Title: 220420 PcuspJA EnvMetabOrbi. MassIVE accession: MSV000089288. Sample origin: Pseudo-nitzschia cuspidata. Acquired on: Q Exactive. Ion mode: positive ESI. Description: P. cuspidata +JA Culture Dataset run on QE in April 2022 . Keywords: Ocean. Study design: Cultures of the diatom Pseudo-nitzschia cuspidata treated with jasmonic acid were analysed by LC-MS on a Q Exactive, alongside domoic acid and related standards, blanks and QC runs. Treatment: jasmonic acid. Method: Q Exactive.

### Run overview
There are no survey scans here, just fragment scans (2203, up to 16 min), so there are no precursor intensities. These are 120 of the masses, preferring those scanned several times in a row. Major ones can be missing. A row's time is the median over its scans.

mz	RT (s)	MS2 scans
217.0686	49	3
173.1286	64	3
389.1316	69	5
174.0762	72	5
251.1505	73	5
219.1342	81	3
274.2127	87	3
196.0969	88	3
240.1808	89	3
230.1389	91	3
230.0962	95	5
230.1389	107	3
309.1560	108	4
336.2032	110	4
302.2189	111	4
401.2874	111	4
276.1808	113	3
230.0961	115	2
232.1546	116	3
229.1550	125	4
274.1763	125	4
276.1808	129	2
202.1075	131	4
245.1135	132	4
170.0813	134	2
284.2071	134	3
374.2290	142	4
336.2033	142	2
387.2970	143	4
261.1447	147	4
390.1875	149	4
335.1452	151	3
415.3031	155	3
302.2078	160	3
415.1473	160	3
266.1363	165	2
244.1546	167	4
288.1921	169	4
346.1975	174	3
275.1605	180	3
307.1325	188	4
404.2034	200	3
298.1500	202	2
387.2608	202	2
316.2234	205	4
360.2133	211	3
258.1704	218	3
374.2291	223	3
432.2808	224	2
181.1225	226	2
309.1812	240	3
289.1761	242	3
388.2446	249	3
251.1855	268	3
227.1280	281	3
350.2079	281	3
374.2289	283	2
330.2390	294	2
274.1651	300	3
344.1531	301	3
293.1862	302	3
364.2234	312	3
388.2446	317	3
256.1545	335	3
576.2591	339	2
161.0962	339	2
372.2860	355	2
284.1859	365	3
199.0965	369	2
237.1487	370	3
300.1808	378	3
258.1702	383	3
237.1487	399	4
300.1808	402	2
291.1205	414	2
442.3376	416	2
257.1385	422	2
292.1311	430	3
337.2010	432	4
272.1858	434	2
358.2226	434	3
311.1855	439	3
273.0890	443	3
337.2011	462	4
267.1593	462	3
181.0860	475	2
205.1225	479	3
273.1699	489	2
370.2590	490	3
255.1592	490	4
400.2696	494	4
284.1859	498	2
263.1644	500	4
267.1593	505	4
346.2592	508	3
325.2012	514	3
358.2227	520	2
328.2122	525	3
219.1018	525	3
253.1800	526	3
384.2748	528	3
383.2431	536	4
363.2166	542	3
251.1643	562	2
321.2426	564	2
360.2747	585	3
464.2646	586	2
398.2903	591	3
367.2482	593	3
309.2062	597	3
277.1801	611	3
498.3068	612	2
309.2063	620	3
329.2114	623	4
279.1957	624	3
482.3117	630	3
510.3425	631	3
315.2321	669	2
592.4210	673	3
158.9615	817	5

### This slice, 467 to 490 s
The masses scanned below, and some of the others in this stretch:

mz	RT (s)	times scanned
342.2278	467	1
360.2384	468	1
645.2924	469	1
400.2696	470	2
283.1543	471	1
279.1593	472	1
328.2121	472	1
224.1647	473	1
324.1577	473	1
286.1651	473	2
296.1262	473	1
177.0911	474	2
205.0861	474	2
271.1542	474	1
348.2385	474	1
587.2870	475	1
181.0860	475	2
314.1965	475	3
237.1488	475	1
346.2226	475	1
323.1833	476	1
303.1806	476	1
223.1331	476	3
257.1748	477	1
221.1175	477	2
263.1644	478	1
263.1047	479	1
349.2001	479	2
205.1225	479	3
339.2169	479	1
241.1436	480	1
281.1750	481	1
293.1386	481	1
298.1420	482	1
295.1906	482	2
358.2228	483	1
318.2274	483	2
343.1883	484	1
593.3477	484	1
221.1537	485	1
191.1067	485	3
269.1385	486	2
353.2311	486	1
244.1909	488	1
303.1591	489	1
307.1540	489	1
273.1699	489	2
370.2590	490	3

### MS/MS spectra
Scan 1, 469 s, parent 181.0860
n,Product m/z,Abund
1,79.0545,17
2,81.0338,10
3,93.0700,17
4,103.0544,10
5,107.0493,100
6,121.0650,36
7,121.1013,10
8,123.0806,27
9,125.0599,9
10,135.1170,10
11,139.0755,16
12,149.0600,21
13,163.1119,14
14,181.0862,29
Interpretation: The ion is C10H13O3+.
Peaks: 79.0545: C6H7+; 81.0338: C5H5O+; 93.0700: C7H9+; 103.0544: C8H7+; 107.0493: C7H7O+; 121.0650: C8H9O+; 125.0599: C7H9O2+; 139.0755: C8H11O2+; 149.0600: C9H9O2+; 181.0862: C10H13O3+ precursor

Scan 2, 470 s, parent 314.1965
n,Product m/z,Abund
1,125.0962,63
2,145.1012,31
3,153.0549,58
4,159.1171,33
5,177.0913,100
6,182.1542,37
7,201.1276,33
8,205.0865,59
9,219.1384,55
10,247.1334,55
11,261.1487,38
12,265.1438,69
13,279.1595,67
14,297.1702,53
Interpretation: Tentative composition C16H28NO5+.
Peaks: 125.0962: C8H13O+; 145.1012: C11H13+; 153.0549: C8H9O3+; 159.1171: C12H15+; 182.1542: C11H20NO+; 201.1276: C14H17O+; 219.1384: C14H19O2+; 247.1334: C15H19O3+; 261.1487: C16H21O3+; 265.1438: C15H21O4+; 279.1595: C16H23O4+; 297.1702: C16H25O5+

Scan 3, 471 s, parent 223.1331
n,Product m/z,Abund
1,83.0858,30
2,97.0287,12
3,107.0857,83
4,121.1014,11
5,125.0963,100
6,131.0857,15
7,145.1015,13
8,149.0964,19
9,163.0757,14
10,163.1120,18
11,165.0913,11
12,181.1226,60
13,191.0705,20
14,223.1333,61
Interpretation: The ion is C13H19O3+.
Peaks: 83.0858: C6H11+; 97.0287: C5H5O2+; 107.0857: C8H11+; 125.0963: C8H13O+; 131.0857: C10H11+; 145.1015: C11H13+; 149.0964: C10H13O+; 163.0757: C10H11O2+; 163.1120: C11H15O+; 165.0913: C10H13O2+; 181.1226: C11H17O2+; 223.1333: C13H19O3+ precursor

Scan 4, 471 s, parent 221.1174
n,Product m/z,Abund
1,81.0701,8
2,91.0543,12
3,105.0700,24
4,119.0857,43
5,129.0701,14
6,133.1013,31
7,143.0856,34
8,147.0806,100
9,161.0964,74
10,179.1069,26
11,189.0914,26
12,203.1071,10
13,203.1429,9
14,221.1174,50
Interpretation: The ion is C13H17O3+.
Peaks: 81.0701: C6H9+; 91.0543: C7H7+; 105.0700: C8H9+; 119.0857: C9H11+; 129.0701: C10H9+; 143.0856: C11H11+; 147.0806: C10H11O+; 161.0964: C11H13O+; 179.1069: C11H15O2+; 189.0914: C12H13O2+; 203.1071: C13H15O2+; 221.1174: C13H17O3+ precursor

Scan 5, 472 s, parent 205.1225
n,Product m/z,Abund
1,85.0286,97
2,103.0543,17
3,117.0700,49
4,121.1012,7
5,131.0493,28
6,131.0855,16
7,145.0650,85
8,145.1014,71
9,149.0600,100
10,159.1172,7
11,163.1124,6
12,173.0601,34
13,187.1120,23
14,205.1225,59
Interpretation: The ion is C13H17O2+.
Peaks: 85.0286: C4H5O2+; 103.0543: C8H7+; 117.0700: C9H9+; 131.0493: C9H7O+; 131.0855: C10H11+; 145.0650: C10H9O+; 145.1014: C11H13+; 149.0600: C9H9O2+; 159.1172: C12H15+; 163.1124: C11H15O+; 187.1120: C13H15O+; 205.1225: C13H17O2+ precursor

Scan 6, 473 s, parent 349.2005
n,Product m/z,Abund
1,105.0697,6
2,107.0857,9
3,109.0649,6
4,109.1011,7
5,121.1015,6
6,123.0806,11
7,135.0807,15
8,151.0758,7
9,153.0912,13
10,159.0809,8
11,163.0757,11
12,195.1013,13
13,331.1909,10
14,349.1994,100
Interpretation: The ion is C20H29O5+.
Peaks: 105.0697: C8H9+; 107.0857: C8H11+; 109.0649: C7H9O+; 109.1011: C8H13+; 135.0807: C9H11O+; 151.0758: C9H11O2+; 153.0912: C9H13O2+; 159.0809: C11H11O+; 163.0757: C10H11O2+; 195.1013: C11H15O3+; 331.1909: C20H27O4+; 349.1994: C20H29O5+ precursor

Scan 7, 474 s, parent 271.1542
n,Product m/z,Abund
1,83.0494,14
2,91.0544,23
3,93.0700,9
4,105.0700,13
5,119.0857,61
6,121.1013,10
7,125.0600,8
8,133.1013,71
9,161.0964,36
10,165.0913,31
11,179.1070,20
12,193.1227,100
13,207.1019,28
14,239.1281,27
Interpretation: The ion is C14H23O5+.
Peaks: 83.0494: C5H7O+; 91.0544: C7H7+; 93.0700: C7H9+; 105.0700: C8H9+; 119.0857: C9H11+; 125.0600: C7H9O2+; 161.0964: C11H13O+; 165.0913: C10H13O2+; 179.1070: C11H15O2+; 193.1227: C12H17O2+; 207.1019: C12H15O3+; 239.1281: C13H19O4+

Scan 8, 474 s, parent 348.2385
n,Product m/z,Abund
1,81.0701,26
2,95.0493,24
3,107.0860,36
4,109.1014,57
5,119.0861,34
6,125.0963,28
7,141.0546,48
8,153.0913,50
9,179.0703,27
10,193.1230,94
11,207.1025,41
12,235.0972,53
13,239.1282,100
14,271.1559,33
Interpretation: The ion is C17H34NO6+. This ion alone may not settle the call.
Peaks: 81.0701: C6H9+; 95.0493: C6H7O+; 107.0860: C8H11+; 109.1014: C8H13+; 119.0861: C9H11+; 125.0963: C8H13O+; 141.0546: C7H9O3+; 153.0913: C9H13O2+; 179.0703: C10H11O3+

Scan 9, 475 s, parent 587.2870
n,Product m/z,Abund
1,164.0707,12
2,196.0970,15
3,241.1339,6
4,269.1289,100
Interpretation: The ion is C33H39N4O6+.
Peaks: 164.0707: C9H10NO2+; 196.0970: C10H14NO3+; 241.1339: C15H17N2O+; 269.1289: C16H17N2O2+

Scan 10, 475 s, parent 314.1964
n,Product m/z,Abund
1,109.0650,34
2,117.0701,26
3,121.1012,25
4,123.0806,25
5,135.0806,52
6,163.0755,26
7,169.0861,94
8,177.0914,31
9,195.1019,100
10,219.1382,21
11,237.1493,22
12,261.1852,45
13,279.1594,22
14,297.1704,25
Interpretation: Ion C16H28NO5+, likely [M+NH4]+ of C16H24O5; structure open.
Peaks: 109.0650: C7H9O+; 117.0701: C9H9+; 135.0806: C9H11O+; 163.0755: C10H11O2+; 169.0861: C9H13O3+; 195.1019: C11H15O3+; 219.1382: C14H19O2+; 237.1493: C14H21O3+; 279.1594: C16H23O4+; 297.1704: C16H25O5+

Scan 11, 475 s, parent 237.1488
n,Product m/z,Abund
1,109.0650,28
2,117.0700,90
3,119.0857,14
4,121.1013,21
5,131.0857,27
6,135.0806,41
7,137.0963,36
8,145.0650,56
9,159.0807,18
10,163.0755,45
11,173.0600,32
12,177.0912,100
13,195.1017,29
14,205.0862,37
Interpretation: The ion is C14H21O3+.
Peaks: 109.0650: C7H9O+; 117.0700: C9H9+; 119.0857: C9H11+; 131.0857: C10H11+; 135.0806: C9H11O+; 137.0963: C9H13O+; 159.0807: C11H11O+; 163.0755: C10H11O2+; 177.0912: C11H13O2+; 195.1017: C11H15O3+

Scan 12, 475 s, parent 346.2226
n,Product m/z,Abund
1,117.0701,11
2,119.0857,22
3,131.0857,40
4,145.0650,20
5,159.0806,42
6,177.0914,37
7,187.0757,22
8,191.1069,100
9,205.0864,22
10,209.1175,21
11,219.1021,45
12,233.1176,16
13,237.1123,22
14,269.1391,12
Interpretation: Likely calcium adduct ion: CaC12H35N4O3Na+.

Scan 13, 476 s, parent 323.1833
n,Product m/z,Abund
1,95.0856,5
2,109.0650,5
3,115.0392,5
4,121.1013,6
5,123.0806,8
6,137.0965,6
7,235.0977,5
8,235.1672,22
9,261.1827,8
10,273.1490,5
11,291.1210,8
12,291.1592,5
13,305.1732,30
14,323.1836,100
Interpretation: Tentative composition C16H28NaO5+. This scan alone may not settle the call.
Peaks: 95.0856: C7H11+; 109.0650: C7H9O+; 115.0392: C5H7O3+; 137.0965: C9H13O+; 235.1672: C13H24NaO2+; 261.1827: C15H26NaO2+; 305.1732: C16H26NaO4+; 323.1836: C16H28NaO5+ precursor

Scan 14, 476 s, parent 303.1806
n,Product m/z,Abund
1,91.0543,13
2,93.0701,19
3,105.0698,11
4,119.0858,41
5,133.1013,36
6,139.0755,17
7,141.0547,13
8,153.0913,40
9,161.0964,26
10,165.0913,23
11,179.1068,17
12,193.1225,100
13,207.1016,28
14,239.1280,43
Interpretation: Ion C15H27O6+, likely [M+H]+ of C15H26O6; structure open.
Peaks: 91.0543: C7H7+; 93.0701: C7H9+; 105.0698: C8H9+; 119.0858: C9H11+; 139.0755: C8H11O2+; 141.0547: C7H9O3+; 153.0913: C9H13O2+; 161.0964: C11H13O+; 165.0913: C10H13O2+; 193.1225: C12H17O2+; 207.1016: C12H15O3+; 239.1280: C13H19O4+

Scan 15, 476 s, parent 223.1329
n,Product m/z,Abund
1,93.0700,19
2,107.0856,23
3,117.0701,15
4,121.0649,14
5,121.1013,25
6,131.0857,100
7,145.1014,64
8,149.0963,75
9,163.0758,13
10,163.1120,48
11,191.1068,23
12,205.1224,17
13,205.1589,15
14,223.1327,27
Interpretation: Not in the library, but it fragments like Methyl jasmonate (CCC=CCC1C(=O)CCC1CC(=O)OC) offset by -2.0157 = -H2. Ion C13H19O3+, neutral C13H18O3. Suggests two fewer hydrogens (one more ring or double bond). The scaffold is a hypothesis.
Peaks: 93.0700: C7H9+; 107.0856: C8H11+; 117.0701: C9H9+; 121.0649: C8H9O+; 131.0857: C10H11+; 145.1014: C11H13+; 149.0963: C10H13O+; 163.0758: C10H11O2+; 163.1120: C11H15O+; 191.1068: C12H15O2+; 205.1224: C13H17O2+; 223.1327: C13H19O3+ precursor

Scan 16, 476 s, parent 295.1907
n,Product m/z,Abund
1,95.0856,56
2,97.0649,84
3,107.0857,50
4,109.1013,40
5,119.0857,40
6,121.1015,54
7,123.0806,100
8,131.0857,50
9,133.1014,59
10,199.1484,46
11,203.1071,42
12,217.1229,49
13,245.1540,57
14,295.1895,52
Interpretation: Ion C17H27O4+, likely [M+H]+ of C17H26O4; structure open. This scan alone may not settle the call.
Peaks: 95.0856: C7H11+; 97.0649: C6H9O+; 107.0857: C8H11+; 109.1013: C8H13+; 119.0857: C9H11+; 131.0857: C10H11+; 199.1484: C15H19+; 217.1229: C14H17O2+; 245.1540: C16H21O2+; 295.1895: C17H27O4+ precursor

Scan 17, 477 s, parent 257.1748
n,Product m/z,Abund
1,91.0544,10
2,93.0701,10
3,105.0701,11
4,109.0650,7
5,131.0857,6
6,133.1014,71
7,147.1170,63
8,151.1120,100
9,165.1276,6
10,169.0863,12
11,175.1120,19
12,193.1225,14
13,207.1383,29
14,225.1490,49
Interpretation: Ion C14H25O4+, likely [M+H]+ of C14H24O4; structure open.
Peaks: 91.0544: C7H7+; 93.0701: C7H9+; 105.0701: C8H9+; 109.0650: C7H9O+; 131.0857: C10H11+; 147.1170: C11H15+; 151.1120: C10H15O+; 165.1276: C11H17O+; 169.0863: C9H13O3+; 175.1120: C12H15O+; 193.1225: C12H17O2+; 207.1383: C13H19O2+; 225.1490: C13H21O3+

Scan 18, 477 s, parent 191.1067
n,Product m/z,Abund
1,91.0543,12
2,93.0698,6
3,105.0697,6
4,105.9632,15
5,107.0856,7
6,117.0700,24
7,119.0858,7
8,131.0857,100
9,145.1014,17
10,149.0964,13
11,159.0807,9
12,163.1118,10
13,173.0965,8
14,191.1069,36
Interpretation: The ion is C12H15O2+. This scan alone may not settle the call.
Peaks: 91.0543: C7H7+; 93.0698: C7H9+; 105.0697: C8H9+; 107.0856: C8H11+; 117.0700: C9H9+; 119.0858: C9H11+; 131.0857: C10H11+; 145.1014: C11H13+; 149.0964: C10H13O+; 159.0807: C11H11O+; 163.1118: C11H15O+; 173.0965: C12H13O+; 191.1069: C12H15O2+ precursor

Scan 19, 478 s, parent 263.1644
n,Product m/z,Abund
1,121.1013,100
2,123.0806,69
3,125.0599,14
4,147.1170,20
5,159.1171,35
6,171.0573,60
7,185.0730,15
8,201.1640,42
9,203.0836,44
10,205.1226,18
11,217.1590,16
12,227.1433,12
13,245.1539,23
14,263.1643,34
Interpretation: The ion is C16H23O3+.
Peaks: 125.0599: C7H9O2+; 147.1170: C11H15+; 159.1171: C12H15+; 201.1640: C15H21+; 205.1226: C13H17O2+; 217.1590: C15H21O+; 227.1433: C16H19O+; 245.1539: C16H21O2+; 263.1643: C16H23O3+ precursor

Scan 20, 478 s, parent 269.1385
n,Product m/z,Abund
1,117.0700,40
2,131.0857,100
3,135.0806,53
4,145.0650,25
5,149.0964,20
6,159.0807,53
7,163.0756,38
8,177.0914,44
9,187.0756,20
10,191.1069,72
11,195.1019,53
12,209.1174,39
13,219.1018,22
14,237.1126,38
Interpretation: The ion is C14H21O5+.
Peaks: 117.0700: C9H9+; 131.0857: C10H11+; 135.0806: C9H11O+; 145.0650: C10H9O+; 149.0964: C10H13O+; 159.0807: C11H11O+; 163.0756: C10H11O2+; 177.0914: C11H13O2+; 187.0756: C12H11O2+; 191.1069: C12H15O2+; 195.1019: C11H15O3+; 209.1174: C12H17O3+; 219.1018: C13H15O3+; 237.1126: C13H17O4+

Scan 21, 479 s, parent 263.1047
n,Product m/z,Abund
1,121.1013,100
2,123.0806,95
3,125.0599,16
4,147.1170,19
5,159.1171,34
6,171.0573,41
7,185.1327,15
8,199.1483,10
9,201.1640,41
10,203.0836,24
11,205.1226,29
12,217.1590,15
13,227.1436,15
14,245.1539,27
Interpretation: Tentative composition C13H20KO3+.
Peaks: 125.0599: C7H9O2+; 147.1170: C11H15+; 159.1171: C12H15+; 171.0573: C10H12K+; 203.0836: C11H16KO+; 205.1226: C13H17O2+

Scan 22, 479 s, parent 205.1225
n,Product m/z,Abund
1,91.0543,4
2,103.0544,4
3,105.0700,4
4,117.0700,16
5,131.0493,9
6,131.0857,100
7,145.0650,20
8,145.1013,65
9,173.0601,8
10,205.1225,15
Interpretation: The ion is C13H17O2+.
Peaks: 91.0543: C7H7+; 117.0700: C9H9+; 131.0493: C9H7O+; 131.0857: C10H11+; 145.0650: C10H9O+; 145.1013: C11H13+; 205.1225: C13H17O2+ precursor

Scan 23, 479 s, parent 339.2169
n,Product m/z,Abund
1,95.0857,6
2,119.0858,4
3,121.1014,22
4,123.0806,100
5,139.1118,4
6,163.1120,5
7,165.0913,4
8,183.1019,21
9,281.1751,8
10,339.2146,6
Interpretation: The ion is C19H31O5+.
Peaks: 95.0857: C7H11+; 163.1120: C11H15O+; 183.1019: C10H15O3+; 281.1751: C16H25O4+; 339.2146: C19H31O5+ precursor

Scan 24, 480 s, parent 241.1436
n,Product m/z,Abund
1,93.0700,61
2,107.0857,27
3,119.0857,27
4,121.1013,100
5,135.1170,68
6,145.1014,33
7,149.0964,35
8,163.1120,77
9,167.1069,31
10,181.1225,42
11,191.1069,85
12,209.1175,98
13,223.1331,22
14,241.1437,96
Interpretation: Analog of Methyl jasmonate (CCC=CCC1C(=O)CCC1CC(=O)OC); mass difference +15.9949, +O. So [M+H]+ of C13H20O4. The formula is firmer than the structure.
Peaks: 93.0700: C7H9+; 107.0857: C8H11+; 119.0857: C9H11+; 149.0964: C10H13O+; 163.1120: C11H15O+; 167.1069: C10H15O2+; 181.1225: C11H17O2+; 191.1069: C12H15O2+; 209.1175: C12H17O3+; 223.1331: C13H19O3+; 241.1437: C13H21O4+ precursor

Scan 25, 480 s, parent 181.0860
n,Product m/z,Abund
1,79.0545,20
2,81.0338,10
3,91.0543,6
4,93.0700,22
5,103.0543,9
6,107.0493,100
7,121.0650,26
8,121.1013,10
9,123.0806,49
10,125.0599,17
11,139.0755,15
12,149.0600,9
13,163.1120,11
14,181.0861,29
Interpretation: The ion is C10H13O3+.
Peaks: 79.0545: C6H7+; 81.0338: C5H5O+; 91.0543: C7H7+; 93.0700: C7H9+; 103.0543: C8H7+; 107.0493: C7H7O+; 121.0650: C8H9O+; 125.0599: C7H9O2+; 139.0755: C8H11O2+; 149.0600: C9H9O2+; 181.0861: C10H13O3+ precursor

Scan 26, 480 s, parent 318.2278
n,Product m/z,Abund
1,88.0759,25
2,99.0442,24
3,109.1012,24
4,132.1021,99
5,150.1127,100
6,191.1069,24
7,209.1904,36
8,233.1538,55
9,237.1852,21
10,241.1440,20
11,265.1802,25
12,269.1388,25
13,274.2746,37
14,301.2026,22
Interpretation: Tentative composition C16H32NO5+.
Peaks: 88.0759: C4H10NO+; 99.0442: C5H7O2+; 109.1012: C8H13+; 132.1021: C6H14NO2+; 150.1127: C6H16NO3+; 209.1904: C14H25O+; 233.1538: C15H21O2+; 237.1852: C15H25O2+; 241.1440: C13H21O4+; 265.1802: C16H25O3+

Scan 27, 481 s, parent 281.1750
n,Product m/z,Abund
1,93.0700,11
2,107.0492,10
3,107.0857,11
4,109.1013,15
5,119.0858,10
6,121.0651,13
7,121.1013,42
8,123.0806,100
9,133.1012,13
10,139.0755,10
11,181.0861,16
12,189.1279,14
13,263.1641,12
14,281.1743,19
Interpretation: The ion is C16H25O4+.
Peaks: 93.0700: C7H9+; 107.0492: C7H7O+; 107.0857: C8H11+; 109.1013: C8H13+; 119.0858: C9H11+; 121.0651: C8H9O+; 139.0755: C8H11O2+; 181.0861: C10H13O3+; 189.1279: C13H17O+; 263.1641: C16H23O3+; 281.1743: C16H25O4+ precursor

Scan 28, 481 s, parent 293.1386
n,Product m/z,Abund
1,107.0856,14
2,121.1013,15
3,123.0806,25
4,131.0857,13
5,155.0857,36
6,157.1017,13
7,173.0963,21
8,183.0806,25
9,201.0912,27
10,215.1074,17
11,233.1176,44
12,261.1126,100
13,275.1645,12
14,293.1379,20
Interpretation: The ion is C16H21O5+.
Peaks: 107.0856: C8H11+; 131.0857: C10H11+; 155.0857: C12H11+; 157.1017: C12H13+; 173.0963: C12H13O+; 183.0806: C13H11O+; 201.0912: C13H13O2+; 215.1074: C14H15O2+; 233.1176: C14H17O3+; 261.1126: C15H17O4+; 293.1379: C16H21O5+ precursor

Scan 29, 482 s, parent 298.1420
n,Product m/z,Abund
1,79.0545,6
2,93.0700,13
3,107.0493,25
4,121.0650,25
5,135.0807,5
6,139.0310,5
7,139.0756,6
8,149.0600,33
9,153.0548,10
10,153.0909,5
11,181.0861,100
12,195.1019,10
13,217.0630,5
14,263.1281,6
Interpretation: Small ions: 153.0548 C8H9O3+, 139.0756 C8H11O2+, 135.0807 C9H11O+, 121.0650 C8H9O+, 107.0493 C7H7O+, 93.0700 C7H9+, 79.0545 C6H7+.

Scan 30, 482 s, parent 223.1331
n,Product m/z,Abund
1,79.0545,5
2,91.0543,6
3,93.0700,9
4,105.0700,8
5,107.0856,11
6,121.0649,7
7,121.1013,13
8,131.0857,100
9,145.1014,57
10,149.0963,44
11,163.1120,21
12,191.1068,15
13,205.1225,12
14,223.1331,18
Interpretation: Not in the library, but it fragments like Methyl jasmonate (CCC=CCC1C(=O)CCC1CC(=O)OC) offset by -2.0157 = -H2. That gives C13H18O3 ([M+H]+). Suggests two fewer hydrogens (one more ring or double bond). Treat the relationship as a lead only.
Peaks: 79.0545: C6H7+; 91.0543: C7H7+; 93.0700: C7H9+; 105.0700: C8H9+; 107.0856: C8H11+; 121.0649: C8H9O+; 131.0857: C10H11+; 145.1014: C11H13+; 149.0963: C10H13O+; 163.1120: C11H15O+; 191.1068: C12H15O2+; 205.1225: C13H17O2+; 223.1331: C13H19O3+ precursor

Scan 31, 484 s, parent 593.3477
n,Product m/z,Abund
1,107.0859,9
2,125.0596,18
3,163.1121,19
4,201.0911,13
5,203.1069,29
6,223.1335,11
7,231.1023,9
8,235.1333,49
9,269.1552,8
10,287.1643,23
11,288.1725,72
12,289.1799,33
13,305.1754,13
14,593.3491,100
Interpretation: Small ions: 163.1121 C11H15O+, 125.0596 C7H9O2+, 107.0859 C8H11+.

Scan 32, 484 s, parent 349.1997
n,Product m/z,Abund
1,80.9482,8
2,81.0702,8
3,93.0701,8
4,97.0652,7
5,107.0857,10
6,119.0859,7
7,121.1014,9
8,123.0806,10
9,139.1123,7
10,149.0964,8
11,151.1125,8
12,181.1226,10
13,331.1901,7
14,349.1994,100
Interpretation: Tentative composition C18H30NaO5+. This ion alone may not settle the call.
Peaks: 81.0702: C6H9+; 93.0701: C7H9+; 97.0652: C6H9O+; 107.0857: C8H11+; 119.0859: C9H11+; 139.1123: C9H15O+; 149.0964: C10H13O+; 151.1125: C10H15O+; 181.1226: C11H17O2+; 349.1994: C18H30NaO5+ precursor

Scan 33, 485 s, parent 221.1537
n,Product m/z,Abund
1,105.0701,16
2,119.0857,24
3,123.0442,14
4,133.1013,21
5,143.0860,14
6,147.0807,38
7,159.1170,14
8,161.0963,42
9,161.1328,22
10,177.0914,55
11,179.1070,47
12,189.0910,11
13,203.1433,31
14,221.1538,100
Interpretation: The ion is C14H21O2+.
Peaks: 105.0701: C8H9+; 119.0857: C9H11+; 123.0442: C7H7O2+; 143.0860: C11H11+; 147.0807: C10H11O+; 159.1170: C12H15+; 161.0963: C11H13O+; 161.1328: C12H17+; 177.0914: C11H13O2+; 179.1070: C11H15O2+; 203.1433: C14H19O+; 221.1538: C14H21O2+ precursor

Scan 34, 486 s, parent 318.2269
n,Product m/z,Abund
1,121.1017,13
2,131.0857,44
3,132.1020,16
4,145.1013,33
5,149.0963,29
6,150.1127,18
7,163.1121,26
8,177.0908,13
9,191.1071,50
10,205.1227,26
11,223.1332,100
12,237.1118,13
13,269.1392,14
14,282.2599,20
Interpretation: Tentative composition C16H32NO5+. This scan alone may not settle the call.
Peaks: 131.0857: C10H11+; 132.1020: C6H14NO2+; 145.1013: C11H13+; 149.0963: C10H13O+; 150.1127: C6H16NO3+; 163.1121: C11H15O+; 205.1227: C13H17O2+; 223.1332: C13H19O3+

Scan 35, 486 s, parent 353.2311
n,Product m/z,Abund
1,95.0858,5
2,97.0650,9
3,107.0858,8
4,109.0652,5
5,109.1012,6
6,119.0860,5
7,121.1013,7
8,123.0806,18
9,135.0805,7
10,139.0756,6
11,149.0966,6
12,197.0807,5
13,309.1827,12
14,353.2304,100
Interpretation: Small ions: 149.0966 C10H13O+, 139.0756 C8H11O2+, 135.0805 C9H11O+, 119.0860 C9H11+, 109.1012 C8H13+, 109.0652 C7H9O+, 107.0858 C8H11+, 97.0650 C6H9O+, 95.0858 C7H11+.

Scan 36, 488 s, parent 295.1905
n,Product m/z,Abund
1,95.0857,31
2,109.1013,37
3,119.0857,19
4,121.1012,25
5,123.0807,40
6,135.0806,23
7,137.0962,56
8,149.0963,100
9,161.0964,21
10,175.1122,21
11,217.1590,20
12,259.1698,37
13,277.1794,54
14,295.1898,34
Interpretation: Ion C17H27O4+, likely [M+H]+ of C17H26O4; structure open.
Peaks: 95.0857: C7H11+; 109.1013: C8H13+; 119.0857: C9H11+; 135.0806: C9H11O+; 137.0962: C9H13O+; 149.0963: C10H13O+; 161.0964: C11H13O+; 175.1122: C12H15O+; 217.1590: C15H21O+; 259.1698: C17H23O2+; 277.1794: C17H25O3+; 295.1898: C17H27O4+ precursor

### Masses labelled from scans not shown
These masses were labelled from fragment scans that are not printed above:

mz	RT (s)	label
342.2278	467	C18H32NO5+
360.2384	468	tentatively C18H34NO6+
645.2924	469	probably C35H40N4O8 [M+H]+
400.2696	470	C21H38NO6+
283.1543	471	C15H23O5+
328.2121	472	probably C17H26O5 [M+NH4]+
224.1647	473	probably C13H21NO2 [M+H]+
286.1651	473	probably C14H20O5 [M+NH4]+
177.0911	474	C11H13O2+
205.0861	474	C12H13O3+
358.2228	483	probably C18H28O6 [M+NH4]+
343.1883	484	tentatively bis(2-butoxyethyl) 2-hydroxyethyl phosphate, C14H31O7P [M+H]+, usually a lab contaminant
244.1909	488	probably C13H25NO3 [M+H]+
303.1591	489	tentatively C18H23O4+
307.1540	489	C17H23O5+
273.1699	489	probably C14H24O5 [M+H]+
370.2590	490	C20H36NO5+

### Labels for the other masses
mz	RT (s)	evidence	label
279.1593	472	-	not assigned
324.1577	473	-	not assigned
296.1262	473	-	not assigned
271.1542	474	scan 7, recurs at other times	C14H23O5+ (perhaps background, or a peak's tail)
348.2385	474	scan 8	probably C17H34NO6+
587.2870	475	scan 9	C33H39N4O6+
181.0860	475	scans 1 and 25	C10H13O3+
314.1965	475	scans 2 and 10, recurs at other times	probably C16H24O5 [M+NH4]+ (perhaps background, or a peak's tail)
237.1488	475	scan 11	C14H21O3+
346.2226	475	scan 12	probably a calcium adduct ion
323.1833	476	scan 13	tentatively C16H28NaO5+
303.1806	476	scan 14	probably C15H26O6 [M+H]+
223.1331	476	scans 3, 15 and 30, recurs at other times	probably C13H18O3 [M+H]+ (perhaps background, or a peak's tail)
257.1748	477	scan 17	probably C14H24O4 [M+H]+
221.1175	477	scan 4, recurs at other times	C13H17O3+ (perhaps background, or a peak's tail)
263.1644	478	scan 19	C16H23O3+
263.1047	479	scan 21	tentatively C13H20KO3+
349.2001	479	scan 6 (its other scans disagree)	C20H29O5+
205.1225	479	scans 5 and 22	C13H17O2+
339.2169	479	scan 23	C19H31O5+
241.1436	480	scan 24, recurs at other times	probably C13H20O4 [M+H]+ (perhaps background, or a peak's tail)
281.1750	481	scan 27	C16H25O4+
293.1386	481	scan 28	C16H21O5+
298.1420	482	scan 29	not assigned
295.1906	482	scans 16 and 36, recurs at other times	probably C17H26O4 [M+H]+ (perhaps background, or a peak's tail)
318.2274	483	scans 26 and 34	tentatively C16H32NO5+
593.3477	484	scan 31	not assigned
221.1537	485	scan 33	C14H21O2+
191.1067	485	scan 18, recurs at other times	probably C12H15O2+ (perhaps background, or a peak's tail)
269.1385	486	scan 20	C14H21O5+
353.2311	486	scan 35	not assigned